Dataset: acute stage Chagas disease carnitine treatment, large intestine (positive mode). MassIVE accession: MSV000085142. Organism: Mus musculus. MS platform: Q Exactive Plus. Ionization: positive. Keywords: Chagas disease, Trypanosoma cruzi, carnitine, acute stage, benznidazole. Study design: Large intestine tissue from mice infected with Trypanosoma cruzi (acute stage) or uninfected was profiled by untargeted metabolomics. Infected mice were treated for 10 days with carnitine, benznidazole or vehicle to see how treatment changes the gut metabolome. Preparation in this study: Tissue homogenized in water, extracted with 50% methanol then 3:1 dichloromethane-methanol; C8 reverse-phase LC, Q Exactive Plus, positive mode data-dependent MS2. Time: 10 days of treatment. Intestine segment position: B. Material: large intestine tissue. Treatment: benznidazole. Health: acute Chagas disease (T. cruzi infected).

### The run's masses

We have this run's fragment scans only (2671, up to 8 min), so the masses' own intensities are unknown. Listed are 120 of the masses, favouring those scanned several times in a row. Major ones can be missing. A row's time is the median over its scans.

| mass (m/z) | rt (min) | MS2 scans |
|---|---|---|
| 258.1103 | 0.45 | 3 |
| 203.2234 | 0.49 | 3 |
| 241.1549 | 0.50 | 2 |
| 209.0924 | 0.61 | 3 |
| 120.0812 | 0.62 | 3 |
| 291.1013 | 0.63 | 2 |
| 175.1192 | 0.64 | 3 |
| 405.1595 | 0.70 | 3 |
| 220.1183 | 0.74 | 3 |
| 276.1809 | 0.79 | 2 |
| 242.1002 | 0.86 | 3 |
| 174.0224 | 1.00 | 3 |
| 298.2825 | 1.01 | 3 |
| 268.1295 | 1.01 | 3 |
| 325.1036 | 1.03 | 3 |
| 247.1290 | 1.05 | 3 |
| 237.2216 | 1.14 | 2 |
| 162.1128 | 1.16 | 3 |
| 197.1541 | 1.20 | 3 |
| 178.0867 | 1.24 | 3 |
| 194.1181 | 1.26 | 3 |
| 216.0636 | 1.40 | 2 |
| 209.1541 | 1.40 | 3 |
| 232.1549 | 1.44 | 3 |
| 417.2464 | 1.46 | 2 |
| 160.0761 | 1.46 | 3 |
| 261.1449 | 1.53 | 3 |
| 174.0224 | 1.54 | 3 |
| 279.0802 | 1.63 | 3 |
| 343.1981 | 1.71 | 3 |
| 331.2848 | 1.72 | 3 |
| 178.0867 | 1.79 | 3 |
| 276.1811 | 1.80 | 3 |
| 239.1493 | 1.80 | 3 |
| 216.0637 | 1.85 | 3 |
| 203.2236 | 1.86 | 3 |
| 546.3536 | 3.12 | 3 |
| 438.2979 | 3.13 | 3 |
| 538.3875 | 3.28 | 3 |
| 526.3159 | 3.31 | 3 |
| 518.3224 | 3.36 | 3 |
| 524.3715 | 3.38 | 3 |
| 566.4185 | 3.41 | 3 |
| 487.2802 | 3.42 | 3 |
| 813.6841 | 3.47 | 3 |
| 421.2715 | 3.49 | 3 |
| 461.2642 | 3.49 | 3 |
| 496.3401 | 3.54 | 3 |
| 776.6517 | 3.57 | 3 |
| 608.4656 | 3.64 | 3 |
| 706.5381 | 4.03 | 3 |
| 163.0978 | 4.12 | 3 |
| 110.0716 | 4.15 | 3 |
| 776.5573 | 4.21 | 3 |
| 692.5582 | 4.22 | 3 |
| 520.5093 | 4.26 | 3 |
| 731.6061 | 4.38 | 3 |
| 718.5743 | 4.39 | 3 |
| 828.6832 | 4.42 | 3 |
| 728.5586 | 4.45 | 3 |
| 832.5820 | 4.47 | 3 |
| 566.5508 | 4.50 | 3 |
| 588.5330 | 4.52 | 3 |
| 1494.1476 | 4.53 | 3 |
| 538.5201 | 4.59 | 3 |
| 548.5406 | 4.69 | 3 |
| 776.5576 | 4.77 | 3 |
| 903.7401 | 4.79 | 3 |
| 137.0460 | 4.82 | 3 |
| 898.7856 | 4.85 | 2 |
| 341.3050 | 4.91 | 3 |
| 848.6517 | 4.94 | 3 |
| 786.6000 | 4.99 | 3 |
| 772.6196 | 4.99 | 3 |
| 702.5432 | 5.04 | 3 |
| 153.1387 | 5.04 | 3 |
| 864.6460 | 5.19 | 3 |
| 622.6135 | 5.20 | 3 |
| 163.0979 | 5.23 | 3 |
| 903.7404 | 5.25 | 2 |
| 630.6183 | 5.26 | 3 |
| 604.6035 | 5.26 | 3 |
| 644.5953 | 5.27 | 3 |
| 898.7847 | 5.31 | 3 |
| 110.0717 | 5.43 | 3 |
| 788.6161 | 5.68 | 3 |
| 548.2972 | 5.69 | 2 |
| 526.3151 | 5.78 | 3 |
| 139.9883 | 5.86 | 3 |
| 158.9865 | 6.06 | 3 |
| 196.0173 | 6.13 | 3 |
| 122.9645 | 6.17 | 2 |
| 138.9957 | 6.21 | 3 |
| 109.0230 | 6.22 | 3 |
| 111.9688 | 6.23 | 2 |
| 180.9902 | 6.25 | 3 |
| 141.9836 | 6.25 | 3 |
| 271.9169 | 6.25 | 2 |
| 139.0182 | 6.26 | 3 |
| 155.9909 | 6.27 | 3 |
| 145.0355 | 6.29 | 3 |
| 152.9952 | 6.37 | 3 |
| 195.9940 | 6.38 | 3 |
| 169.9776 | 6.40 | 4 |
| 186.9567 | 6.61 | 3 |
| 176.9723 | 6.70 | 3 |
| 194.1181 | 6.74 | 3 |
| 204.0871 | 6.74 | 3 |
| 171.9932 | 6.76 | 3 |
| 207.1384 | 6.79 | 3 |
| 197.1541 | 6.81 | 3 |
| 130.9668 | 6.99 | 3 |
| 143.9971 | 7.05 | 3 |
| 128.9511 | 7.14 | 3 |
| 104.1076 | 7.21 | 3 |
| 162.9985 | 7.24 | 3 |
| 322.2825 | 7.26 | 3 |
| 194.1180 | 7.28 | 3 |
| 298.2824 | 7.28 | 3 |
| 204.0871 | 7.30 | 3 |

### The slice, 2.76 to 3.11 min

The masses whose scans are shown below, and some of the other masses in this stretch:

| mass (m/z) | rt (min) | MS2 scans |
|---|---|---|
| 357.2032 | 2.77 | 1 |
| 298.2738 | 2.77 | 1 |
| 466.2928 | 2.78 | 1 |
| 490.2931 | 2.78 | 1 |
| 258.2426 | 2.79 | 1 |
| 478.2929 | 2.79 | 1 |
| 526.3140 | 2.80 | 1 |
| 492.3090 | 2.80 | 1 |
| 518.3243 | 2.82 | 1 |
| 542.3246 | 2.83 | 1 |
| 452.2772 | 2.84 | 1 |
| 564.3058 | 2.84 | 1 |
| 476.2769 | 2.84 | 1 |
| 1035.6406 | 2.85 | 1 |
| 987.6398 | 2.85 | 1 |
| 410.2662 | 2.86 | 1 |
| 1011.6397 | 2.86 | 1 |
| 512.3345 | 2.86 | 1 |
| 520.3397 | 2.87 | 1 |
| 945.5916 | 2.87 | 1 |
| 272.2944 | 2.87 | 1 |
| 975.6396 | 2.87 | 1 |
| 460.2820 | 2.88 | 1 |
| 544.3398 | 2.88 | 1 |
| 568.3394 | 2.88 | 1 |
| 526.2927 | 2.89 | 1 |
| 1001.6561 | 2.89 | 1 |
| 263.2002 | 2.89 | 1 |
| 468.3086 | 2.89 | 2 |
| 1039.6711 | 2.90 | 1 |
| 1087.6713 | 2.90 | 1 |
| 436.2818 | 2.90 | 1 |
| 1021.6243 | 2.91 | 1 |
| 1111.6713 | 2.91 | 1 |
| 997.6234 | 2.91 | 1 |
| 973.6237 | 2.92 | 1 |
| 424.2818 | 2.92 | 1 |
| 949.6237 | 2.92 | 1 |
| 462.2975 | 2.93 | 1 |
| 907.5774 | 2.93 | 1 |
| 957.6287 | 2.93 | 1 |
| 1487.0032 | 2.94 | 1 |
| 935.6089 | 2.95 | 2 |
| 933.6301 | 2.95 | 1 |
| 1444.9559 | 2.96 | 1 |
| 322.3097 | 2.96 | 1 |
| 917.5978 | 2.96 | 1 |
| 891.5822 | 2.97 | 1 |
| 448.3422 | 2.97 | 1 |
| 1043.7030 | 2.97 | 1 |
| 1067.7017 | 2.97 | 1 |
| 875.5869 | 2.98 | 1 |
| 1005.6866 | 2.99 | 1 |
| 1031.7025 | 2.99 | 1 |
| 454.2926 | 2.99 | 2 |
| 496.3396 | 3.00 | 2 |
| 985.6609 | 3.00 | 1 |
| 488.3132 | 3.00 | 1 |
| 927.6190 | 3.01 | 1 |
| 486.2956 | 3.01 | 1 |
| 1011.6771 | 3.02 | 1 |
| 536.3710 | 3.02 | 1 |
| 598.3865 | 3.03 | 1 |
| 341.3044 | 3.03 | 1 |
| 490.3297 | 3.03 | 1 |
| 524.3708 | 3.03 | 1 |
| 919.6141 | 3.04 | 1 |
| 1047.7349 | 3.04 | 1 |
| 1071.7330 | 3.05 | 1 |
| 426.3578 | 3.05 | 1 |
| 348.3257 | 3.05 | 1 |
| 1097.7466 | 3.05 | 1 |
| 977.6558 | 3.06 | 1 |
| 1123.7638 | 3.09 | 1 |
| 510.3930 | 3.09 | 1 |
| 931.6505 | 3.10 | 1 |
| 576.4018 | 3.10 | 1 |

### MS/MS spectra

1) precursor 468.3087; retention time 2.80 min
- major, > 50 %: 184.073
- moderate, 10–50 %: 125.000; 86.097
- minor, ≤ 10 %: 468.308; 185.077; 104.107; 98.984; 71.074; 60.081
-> Level 3: LPC 14:0 | C22H46NO7P | [M+H]+.
Peak formulas, by exact mass:
60.081 C3H10N+
86.097 C5H12N+
104.107 C5H14NO+
125.000 C2H6O4P+
184.073 C5H15NO4P+
468.308 C22H47NO7P+ precursor

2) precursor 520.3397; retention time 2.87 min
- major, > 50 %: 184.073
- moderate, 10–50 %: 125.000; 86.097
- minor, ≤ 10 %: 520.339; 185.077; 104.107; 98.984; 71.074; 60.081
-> [M+H]+ of LPC 18:2, C26H50NO7P (rule-based lipid annotation).
Peak formulas, by exact mass:
60.081 C3H10N+
86.097 C5H12N+
104.107 C5H14NO+
125.000 C2H6O4P+
184.073 C5H15NO4P+
520.339 C26H51NO7P+ precursor

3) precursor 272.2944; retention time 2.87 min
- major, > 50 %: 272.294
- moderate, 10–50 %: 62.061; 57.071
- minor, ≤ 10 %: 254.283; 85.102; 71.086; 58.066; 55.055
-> Ion C17H38NO+, likely [M+H]+ of C17H37NO; structure open.
Peak formulas, by exact mass:
57.071 C4H9+
62.061 C2H8NO+
71.086 C5H11+
85.102 C6H13+
272.294 C17H38NO+ precursor
Structure candidates for C17H37NO [M+H]+, most likely first:
12% CCCCCCCCCCCCCC(C)NCCO (in silico)
10% 2-pentadecoxyethanamine, CCCCCCCCCCCCCCCOCCN
78% none of these

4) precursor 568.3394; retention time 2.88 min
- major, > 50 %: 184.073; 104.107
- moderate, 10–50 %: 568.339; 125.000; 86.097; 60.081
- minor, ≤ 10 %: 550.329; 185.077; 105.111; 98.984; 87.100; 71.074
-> lysophosphatidylcholine; LPC 22:6; C30H50NO7P; [M+H]+. Double-bond position and branching are not determined.
Peak formulas, by exact mass:
60.081 C3H10N+
86.097 C5H12N+
98.984 H4O4P+
104.107 C5H14NO+
125.000 C2H6O4P+
184.073 C5H15NO4P+
568.339 C30H51NO7P+ precursor

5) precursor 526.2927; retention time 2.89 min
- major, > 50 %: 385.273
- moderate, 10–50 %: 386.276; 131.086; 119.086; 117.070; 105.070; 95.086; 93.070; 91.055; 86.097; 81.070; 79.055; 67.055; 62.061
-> Ion formula C27H45NO7P+; adduct and structure open. Likely class: Glycerophospholipids.
Peak formulas, by exact mass:
62.061 C2H8NO+
67.055 C5H7+
79.055 C6H7+
81.070 C6H9+
86.097 C5H12N+
91.055 C7H7+
93.070 C7H9+
95.086 C7H11+
105.070 C8H9+
117.070 C9H9+
119.086 C9H11+
131.086 C10H11+

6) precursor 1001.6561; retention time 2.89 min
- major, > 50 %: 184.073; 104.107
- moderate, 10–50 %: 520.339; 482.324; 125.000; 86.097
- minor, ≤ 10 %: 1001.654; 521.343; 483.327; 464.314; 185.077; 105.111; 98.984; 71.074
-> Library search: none. No confident formula. Fragments with one fitting formula: 104.107 C5H14NO+, 86.097 C5H12N+. Commonly read as 104.107 (choline), though other structures fit.

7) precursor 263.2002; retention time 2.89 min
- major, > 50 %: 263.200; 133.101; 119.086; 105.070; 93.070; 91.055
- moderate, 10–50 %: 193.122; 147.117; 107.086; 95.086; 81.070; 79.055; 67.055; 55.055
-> Ion formula C17H27O2+; adduct and structure open.
Peak formulas, by exact mass:
55.055 C4H7+
67.055 C5H7+
79.055 C6H7+
81.070 C6H9+
91.055 C7H7+
93.070 C7H9+
95.086 C7H11+
105.070 C8H9+
107.086 C8H11+
119.086 C9H11+
133.101 C10H13+
147.117 C11H15+
193.122 C12H17O2+ (loss of C5H10)
263.200 C17H27O2+ precursor

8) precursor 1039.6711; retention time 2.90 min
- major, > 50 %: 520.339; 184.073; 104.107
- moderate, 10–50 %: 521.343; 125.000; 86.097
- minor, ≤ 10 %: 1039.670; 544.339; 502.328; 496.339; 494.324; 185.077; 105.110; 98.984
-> Comes out with scan 2, and the two masses fit one molecule, C26H50NO7P, as [M+H]+ there and [2M+H]+ here. So this ion is probably C52H101N2O14P2+.
Peak formulas, by exact mass:
86.097 C5H12N+
104.107 C5H14NO+
125.000 C2H6O4P+
184.073 C5H15NO4P+
1039.670 C52H101N2O14P2+ precursor

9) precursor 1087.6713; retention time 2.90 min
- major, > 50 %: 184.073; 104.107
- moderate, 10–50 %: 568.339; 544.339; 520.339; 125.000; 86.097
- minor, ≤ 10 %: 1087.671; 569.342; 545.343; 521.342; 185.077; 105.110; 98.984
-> Best ion formula, uncertain: C56H101N2O14P2+.
Peak formulas, by exact mass:
86.097 C5H12N+
98.984 H4O4P+
104.107 C5H14NO+
125.000 C2H6O4P+
184.073 C5H15NO4P+
1087.671 C56H101N2O14P2+ precursor

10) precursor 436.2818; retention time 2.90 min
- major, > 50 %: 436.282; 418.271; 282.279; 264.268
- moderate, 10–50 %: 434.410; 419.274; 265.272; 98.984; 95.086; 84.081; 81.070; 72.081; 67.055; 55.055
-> Probably LPE O-16:2, C21H42NO6P, as [M+H]+.
Peak formulas, by exact mass:
55.055 C4H7+
67.055 C5H7+
72.081 C4H10N+
81.070 C6H9+
84.081 C5H10N+
95.086 C7H11+
98.984 H4O4P+
264.268 C18H34N+
282.279 C18H36NO+
436.282 C21H43NO6P+ precursor

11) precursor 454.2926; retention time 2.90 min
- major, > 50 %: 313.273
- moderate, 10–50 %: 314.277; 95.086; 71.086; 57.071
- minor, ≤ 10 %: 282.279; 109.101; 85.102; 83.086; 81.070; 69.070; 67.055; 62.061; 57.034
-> Lipid: LPE 16:0 (C21H44NO7P, [M+H]+).
Peak formulas, by exact mass:
57.034 C3H5O+
57.071 C4H9+
62.061 C2H8NO+
67.055 C5H7+
69.070 C5H9+
71.086 C5H11+
81.070 C6H9+
83.086 C6H11+
85.102 C6H13+
95.086 C7H11+
109.101 C8H13+
282.279 C18H36NO+
313.273 C19H37O3+

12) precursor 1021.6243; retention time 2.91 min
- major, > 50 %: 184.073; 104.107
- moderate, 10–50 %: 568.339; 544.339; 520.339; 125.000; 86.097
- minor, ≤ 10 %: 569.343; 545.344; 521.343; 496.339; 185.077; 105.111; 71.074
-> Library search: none. No confident formula. Fragments with one fitting formula: 104.107 C5H14NO+, 86.097 C5H12N+. Commonly read as 104.107 (choline), though other structures fit.

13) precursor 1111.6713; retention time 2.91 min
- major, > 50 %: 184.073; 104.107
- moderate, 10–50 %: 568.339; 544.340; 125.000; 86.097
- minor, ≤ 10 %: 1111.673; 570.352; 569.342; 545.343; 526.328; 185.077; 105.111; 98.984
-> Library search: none. No confident formula. Fragments with one fitting formula: 104.107 C5H14NO+, 86.097 C5H12N+. Commonly read as 104.107 (choline), though other structures fit.

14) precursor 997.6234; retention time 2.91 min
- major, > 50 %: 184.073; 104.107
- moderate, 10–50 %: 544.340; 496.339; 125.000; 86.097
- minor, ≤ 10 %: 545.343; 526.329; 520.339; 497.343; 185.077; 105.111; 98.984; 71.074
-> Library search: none. No confident formula. Fragments with one fitting formula: 104.107 C5H14NO+, 86.097 C5H12N+. Commonly read as 104.107 (choline), though other structures fit.

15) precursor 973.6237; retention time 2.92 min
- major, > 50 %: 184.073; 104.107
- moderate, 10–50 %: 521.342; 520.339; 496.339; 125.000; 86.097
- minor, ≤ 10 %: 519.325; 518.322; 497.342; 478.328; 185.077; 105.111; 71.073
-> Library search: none. No confident formula. Fragments with one fitting formula: 104.107 C5H14NO+, 86.097 C5H12N+. Commonly read as 104.107 (choline), though other structures fit.

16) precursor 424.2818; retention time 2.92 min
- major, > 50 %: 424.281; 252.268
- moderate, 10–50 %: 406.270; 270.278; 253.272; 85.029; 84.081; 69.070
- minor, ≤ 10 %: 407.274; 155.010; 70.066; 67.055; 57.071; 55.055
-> Ion C20H43NO6P+, likely [M+H]+ of C20H42NO6P; structure open. Likely class: Glycerophospholipids.
Peak formulas, by exact mass:
55.055 C4H7+
57.071 C4H9+
67.055 C5H7+
69.070 C5H9+
70.066 C4H8N+
84.081 C5H10N+
85.029 C4H5O2+
155.010 C3H8O5P+
252.268 C17H34N+
424.281 C20H43NO6P+ precursor

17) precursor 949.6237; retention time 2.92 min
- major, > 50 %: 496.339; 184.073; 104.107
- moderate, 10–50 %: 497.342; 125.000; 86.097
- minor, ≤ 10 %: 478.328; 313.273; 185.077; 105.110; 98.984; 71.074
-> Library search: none. No confident formula. Fragments with one fitting formula: 104.107 C5H14NO+, 86.097 C5H12N+. Commonly read as 104.107 (choline), though other structures fit.

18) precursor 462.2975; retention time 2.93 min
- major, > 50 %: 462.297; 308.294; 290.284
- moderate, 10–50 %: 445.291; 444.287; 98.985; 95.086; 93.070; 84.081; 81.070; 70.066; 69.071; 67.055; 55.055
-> Ion formula C23H45NO6P+; adduct and structure open. Likely class: Glycerophospholipids.
Peak formulas, by exact mass:
55.055 C4H7+
67.055 C5H7+
69.071 C5H9+
70.066 C4H8N+
81.070 C6H9+
84.081 C5H10N+
93.070 C7H9+
95.086 C7H11+
98.985 H4O4P+
290.284 C20H36N+
444.287 C23H43NO5P+ (loss of H2O)
462.297 C23H45NO6P+ precursor

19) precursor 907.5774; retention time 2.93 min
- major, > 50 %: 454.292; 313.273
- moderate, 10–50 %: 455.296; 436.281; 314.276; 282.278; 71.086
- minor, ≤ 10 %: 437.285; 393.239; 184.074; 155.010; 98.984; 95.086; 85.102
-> Comes out with scan 11, and the two masses fit one molecule, C21H44NO7P, as [M+H]+ there and [2M+H]+ here. So this ion is probably C42H89N2O14P2+.
Peak formulas, by exact mass:
71.086 C5H11+
85.102 C6H13+
95.086 C7H11+
98.984 H4O4P+
184.074 C5H15NO4P+
282.278 C18H36NO+
393.239 C21H33N2O5+
436.281 C21H43NO6P+

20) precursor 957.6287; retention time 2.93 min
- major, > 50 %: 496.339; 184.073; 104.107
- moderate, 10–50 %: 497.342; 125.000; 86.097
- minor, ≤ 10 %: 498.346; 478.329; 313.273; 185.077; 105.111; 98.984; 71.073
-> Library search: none. No confident formula. Fragments with one fitting formula: 104.107 C5H14NO+, 86.097 C5H12N+. Commonly read as 104.107 (choline), though other structures fit.

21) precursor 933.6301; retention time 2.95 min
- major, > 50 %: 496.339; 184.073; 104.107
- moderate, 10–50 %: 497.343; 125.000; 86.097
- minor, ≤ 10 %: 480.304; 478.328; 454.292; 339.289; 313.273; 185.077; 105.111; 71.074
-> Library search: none. No confident formula. Fragments with one fitting formula: 104.107 C5H14NO+, 86.097 C5H12N+. Commonly read as 104.107 (choline), though other structures fit.

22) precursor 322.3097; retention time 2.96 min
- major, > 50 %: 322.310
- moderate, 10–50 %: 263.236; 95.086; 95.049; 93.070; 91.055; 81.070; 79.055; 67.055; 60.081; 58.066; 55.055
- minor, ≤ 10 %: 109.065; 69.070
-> Best ion formula, uncertain: C21H40NO+.
Peak formulas, by exact mass:
55.055 C4H7+
58.066 C3H8N+
60.081 C3H10N+
67.055 C5H7+
69.070 C5H9+
79.055 C6H7+
81.070 C6H9+
91.055 C7H7+
93.070 C7H9+
95.049 C6H7O+
95.086 C7H11+
109.065 C7H9O+
263.236 C18H31O+ (loss of C3H9N)
322.310 C21H40NO+ precursor

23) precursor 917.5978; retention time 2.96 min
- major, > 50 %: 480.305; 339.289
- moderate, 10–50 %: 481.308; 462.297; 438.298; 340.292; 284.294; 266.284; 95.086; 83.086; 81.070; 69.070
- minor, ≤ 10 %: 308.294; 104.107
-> Best ion formula, uncertain: C44H91N2O13P2+. Another ion of the same compound would help confirm this.
Peak formulas, by exact mass:
69.070 C5H9+
81.070 C6H9+
83.086 C6H11+
95.086 C7H11+
104.107 C5H14NO+
266.284 C18H36N+
284.294 C18H38NO+
308.294 C20H38NO+
339.289 C21H39O3+
438.298 C21H45NO6P+
462.297 C23H45NO6P+

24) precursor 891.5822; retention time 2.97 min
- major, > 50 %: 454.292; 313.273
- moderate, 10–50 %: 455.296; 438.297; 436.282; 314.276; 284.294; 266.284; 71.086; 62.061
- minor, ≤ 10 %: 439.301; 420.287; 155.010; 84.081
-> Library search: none. No confident formula. Fragments with one fitting formula: 84.081 C5H10N+, 71.086 C5H11+, 62.061 C2H8NO+.

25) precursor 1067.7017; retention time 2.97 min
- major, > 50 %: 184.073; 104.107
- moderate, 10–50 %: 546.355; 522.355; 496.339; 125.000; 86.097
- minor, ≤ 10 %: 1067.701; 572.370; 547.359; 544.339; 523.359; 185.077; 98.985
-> Tentatively the lipid LPC 19:2 (C27H52NO7P, [2M+H]+). Another ion of the same compound would help confirm this.
Peak formulas, by exact mass:
86.097 C5H12N+
104.107 C5H14NO+
125.000 C2H6O4P+
184.073 C5H15NO4P+
1067.701 C54H105N2O14P2+ precursor

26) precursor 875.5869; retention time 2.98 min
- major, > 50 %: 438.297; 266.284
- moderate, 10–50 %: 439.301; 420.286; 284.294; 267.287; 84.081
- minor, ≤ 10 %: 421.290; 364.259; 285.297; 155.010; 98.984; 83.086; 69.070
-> Best ion formula, uncertain: C42H89N2O12P2+.
Peak formulas, by exact mass:
69.070 C5H9+
84.081 C5H10N+
98.984 H4O4P+
155.010 C3H8O5P+
266.284 C18H36N+
284.294 C18H38NO+
420.286 C25H40O5+•
438.297 C21H45NO6P+

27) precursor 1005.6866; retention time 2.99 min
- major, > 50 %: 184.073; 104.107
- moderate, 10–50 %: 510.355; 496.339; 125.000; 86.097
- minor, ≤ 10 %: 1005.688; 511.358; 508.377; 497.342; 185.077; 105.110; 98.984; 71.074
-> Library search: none. No confident formula. Fragments with one fitting formula: 104.107 C5H14NO+, 86.097 C5H12N+. Commonly read as 104.107 (choline), though other structures fit.

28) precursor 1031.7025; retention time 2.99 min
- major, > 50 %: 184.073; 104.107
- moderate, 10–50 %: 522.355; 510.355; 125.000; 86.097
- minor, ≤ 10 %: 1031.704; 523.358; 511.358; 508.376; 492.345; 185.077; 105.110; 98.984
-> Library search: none. No confident formula. Fragments with one fitting formula: 104.107 C5H14NO+, 86.097 C5H12N+. Commonly read as 104.107 (choline), though other structures fit.

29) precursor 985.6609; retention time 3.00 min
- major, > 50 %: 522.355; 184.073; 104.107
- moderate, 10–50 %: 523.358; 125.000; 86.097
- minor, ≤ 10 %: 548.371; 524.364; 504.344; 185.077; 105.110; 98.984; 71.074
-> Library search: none. No confident formula. Fragments with one fitting formula: 104.107 C5H14NO+, 86.097 C5H12N+. Commonly read as 104.107 (choline), though other structures fit.

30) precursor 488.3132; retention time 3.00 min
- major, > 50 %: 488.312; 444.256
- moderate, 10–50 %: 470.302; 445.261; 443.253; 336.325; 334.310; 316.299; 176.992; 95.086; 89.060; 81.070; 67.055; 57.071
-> Best ion formula, uncertain: C23H48NNaO6P+. Another ion of the same compound would help confirm this.
Peak formulas, by exact mass:
57.071 C4H9+
67.055 C5H7+
81.070 C6H9+
95.086 C7H11+
176.992 C3H7NaO5P+
316.299 C20H39NNa+
334.310 C20H41NNaO+
336.325 C20H43NNaO+
443.253 C21H41NaO6P+ (loss of C2H7N)
470.302 C23H46NNaO5P+ (loss of H2O)
488.312 C23H48NNaO6P+ precursor

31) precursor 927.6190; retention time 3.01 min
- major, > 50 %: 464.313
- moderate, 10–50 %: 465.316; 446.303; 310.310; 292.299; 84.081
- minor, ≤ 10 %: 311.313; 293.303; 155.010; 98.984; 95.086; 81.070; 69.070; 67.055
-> Best ion formula, uncertain: C46H93N2O12P2+.
Peak formulas, by exact mass:
67.055 C5H7+
69.070 C5H9+
81.070 C6H9+
84.081 C5H10N+
95.086 C7H11+
98.984 H4O4P+
155.010 C3H8O5P+
292.299 C20H38N+
310.310 C20H40NO+
446.303 C23H45NO5P+
464.313 C23H47NO6P+

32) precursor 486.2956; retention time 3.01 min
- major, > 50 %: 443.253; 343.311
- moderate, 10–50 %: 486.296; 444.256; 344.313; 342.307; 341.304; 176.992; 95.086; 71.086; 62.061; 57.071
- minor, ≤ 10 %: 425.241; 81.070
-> Probably LPE O-18:2, C23H46NO6P, as [M+Na]+.
Peak formulas, by exact mass:
57.071 C4H9+
62.061 C2H8NO+
71.086 C5H11+
81.070 C6H9+
95.086 C7H11+
176.992 C3H7NaO5P+
443.253 C21H41NaO6P+ (loss of C2H5N)
486.296 C23H46NNaO6P+ precursor

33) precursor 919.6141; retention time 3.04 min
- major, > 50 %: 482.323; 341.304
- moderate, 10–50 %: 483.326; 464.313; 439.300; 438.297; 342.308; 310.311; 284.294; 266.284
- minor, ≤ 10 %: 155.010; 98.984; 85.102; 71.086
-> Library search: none. No confident formula. Fragments with one fitting formula: 85.102 C6H13+, 71.086 C5H11+.

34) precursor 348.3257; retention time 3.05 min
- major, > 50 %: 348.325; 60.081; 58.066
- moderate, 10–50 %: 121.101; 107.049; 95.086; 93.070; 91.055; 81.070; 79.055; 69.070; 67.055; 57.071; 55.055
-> Precursor ion composition C23H42NO+; no structure assigned.
Peak formulas, by exact mass:
55.055 C4H7+
57.071 C4H9+
58.066 C3H8N+
60.081 C3H10N+
67.055 C5H7+
69.070 C5H9+
79.055 C6H7+
81.070 C6H9+
91.055 C7H7+
93.070 C7H9+
95.086 C7H11+
107.049 C7H7O+
121.101 C9H13+
348.325 C23H42NO+ precursor

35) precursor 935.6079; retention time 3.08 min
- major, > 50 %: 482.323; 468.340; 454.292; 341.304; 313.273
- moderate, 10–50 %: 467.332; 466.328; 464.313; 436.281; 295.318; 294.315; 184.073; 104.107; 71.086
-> This mass peaks at the same time as that of scan 1, and together they fit one molecule, C22H46NO7P, as [M+H]+ there and [2M+H]+ here. So this ion is probably C44H93N2O14P2+.
Peak formulas, by exact mass:
71.086 C5H11+
104.107 C5H14NO+
184.073 C5H15NO4P+
294.315 C20H40N+
436.281 C21H43NO6P+
464.313 C23H47NO6P+
466.328 C23H49NO6P+

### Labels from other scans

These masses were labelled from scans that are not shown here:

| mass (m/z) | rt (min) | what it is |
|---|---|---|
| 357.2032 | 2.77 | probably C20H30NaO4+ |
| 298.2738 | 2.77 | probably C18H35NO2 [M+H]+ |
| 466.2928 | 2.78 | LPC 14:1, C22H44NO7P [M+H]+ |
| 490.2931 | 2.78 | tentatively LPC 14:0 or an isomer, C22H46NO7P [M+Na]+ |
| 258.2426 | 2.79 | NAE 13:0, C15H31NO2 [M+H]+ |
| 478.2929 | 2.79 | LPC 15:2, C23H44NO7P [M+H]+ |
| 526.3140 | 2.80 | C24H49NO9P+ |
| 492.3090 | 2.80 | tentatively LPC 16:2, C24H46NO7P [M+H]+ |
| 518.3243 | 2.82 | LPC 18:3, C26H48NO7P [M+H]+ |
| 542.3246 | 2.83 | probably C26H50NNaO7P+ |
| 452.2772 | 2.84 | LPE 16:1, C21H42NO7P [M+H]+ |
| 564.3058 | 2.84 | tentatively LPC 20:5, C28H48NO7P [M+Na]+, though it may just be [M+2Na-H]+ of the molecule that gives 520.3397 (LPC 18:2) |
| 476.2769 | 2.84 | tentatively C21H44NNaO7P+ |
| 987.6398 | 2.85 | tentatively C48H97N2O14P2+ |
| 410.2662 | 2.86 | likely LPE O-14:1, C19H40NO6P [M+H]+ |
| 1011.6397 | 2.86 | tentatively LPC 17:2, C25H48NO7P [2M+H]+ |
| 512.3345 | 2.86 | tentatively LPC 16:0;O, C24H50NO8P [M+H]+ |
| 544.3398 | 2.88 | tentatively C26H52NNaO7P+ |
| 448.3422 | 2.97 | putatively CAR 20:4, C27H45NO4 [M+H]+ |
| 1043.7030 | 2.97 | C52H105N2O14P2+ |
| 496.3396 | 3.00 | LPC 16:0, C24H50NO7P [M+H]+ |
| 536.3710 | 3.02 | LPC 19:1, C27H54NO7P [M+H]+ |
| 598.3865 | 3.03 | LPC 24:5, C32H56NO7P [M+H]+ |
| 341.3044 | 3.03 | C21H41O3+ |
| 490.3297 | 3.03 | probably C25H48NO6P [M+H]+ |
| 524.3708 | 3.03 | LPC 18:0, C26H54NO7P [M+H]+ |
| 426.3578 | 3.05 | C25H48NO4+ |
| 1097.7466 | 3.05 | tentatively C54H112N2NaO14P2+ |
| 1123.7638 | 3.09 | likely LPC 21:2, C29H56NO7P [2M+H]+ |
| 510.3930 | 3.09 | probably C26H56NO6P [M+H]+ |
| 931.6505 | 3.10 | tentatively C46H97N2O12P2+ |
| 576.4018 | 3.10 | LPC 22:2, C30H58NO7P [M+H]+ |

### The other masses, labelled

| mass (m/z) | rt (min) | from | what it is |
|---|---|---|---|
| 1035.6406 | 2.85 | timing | probably [2M+H]+ of the molecule that gives 518.3243 (LPC 18:3) |
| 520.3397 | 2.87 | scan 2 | LPC 18:2, C26H50NO7P [M+H]+ |
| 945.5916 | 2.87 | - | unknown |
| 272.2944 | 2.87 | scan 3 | probably C17H37NO [M+H]+ |
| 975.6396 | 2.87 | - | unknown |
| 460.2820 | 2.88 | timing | probably [M+H-H2O]+ of the molecule that gives 478.2929 (LPC 15:2) |
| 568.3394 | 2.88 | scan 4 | LPC 22:6, C30H50NO7P [M+H]+ |
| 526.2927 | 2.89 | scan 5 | C27H45NO7P+ |
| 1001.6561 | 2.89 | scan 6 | unknown |
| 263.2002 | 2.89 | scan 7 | C17H27O2+ |
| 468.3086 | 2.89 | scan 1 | LPC 14:0, C22H46NO7P [M+H]+ |
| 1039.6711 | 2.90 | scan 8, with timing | probably [2M+H]+ of the molecule that gives 520.3397 (LPC 18:2) |
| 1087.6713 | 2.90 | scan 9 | tentatively C56H101N2O14P2+ |
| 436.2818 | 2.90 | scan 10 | likely LPE O-16:2, C21H42NO6P [M+H]+ |
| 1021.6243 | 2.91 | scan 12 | unknown |
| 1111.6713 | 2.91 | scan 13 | unknown |
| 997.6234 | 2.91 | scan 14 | unknown |
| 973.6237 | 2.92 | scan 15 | unknown |
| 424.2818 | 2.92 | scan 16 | probably C20H42NO6P [M+H]+ |
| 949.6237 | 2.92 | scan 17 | unknown |
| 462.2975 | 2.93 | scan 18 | C23H45NO6P+ |
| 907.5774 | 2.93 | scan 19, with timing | probably [2M+H]+ of the molecule that gives 454.2926 (LPE 16:0) |
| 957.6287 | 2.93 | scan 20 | unknown |
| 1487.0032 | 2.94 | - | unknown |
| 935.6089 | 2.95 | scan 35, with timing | probably [2M+H]+ of the molecule that gives 468.3086 (LPC 14:0) |
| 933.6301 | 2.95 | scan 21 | unknown |
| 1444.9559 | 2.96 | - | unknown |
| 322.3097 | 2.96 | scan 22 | tentatively C21H40NO+ |
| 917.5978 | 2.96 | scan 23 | tentatively C44H91N2O13P2+ |
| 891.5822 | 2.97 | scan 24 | unknown |
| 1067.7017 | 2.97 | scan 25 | tentatively LPC 19:2, C27H52NO7P [2M+H]+ |
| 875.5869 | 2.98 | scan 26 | tentatively C42H89N2O12P2+ |
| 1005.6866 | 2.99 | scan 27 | unknown |
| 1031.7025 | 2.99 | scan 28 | unknown |
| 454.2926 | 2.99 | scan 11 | LPE 16:0, C21H44NO7P [M+H]+ |
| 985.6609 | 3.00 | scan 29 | unknown |
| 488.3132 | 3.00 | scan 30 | tentatively C23H48NNaO6P+ |
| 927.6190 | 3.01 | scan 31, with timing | probably [2M+H]+ of the molecule that gives 486.2956 (likely LPE O-18:2) |
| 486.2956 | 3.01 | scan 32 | likely LPE O-18:2, C23H46NO6P [M+Na]+ |
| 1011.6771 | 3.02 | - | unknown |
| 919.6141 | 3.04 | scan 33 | unknown |
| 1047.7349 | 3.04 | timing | probably [2M+H]+ of the molecule that gives 524.3708 (LPC 18:0) |
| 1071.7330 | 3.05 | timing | probably [2M+H]+ of the molecule that gives 536.3710 (LPC 19:1) |
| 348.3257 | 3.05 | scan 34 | C23H42NO+ |
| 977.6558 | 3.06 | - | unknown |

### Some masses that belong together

- At 2.79 min, 2 masses probably come from one molecule, LPC 15:2 (C23H44NO7P): 478.2929 [M+H]+ and 460.2820 [M+H-H2O]+.
- At 2.82 min, 2 masses probably come from one molecule, LPC 18:3 (C26H48NO7P): 518.3243 [M+H]+ and 1035.6406 [2M+H]+.
- At 2.87 min, 2 masses probably come from one molecule, LPC 18:2 (C26H50NO7P): 520.3397 [M+H]+ and 1039.6711 [2M+H]+.
- At 2.89 min, 2 masses probably come from one molecule, LPC 14:0 (C22H46NO7P): 468.3086 [M+H]+ and 935.6089 [2M+H]+.
- At 2.99 min, 2 masses probably come from one molecule, LPE 16:0 (C21H44NO7P): 454.2926 [M+H]+ and 907.5774 [2M+H]+.
- At 3.01 min, 2 masses probably come from one molecule, likely LPE O-18:2 (C23H46NO6P): 486.2956 [M+Na]+ and 927.6190 [2M+H]+.
- At 3.02 min, 2 masses probably come from one molecule, LPC 19:1 (C27H54NO7P): 536.3710 [M+H]+ and 1071.7330 [2M+H]+.
- At 3.03 min, 2 masses probably come from one molecule, LPC 18:0 (C26H54NO7P): 524.3708 [M+H]+ and 1047.7349 [2M+H]+.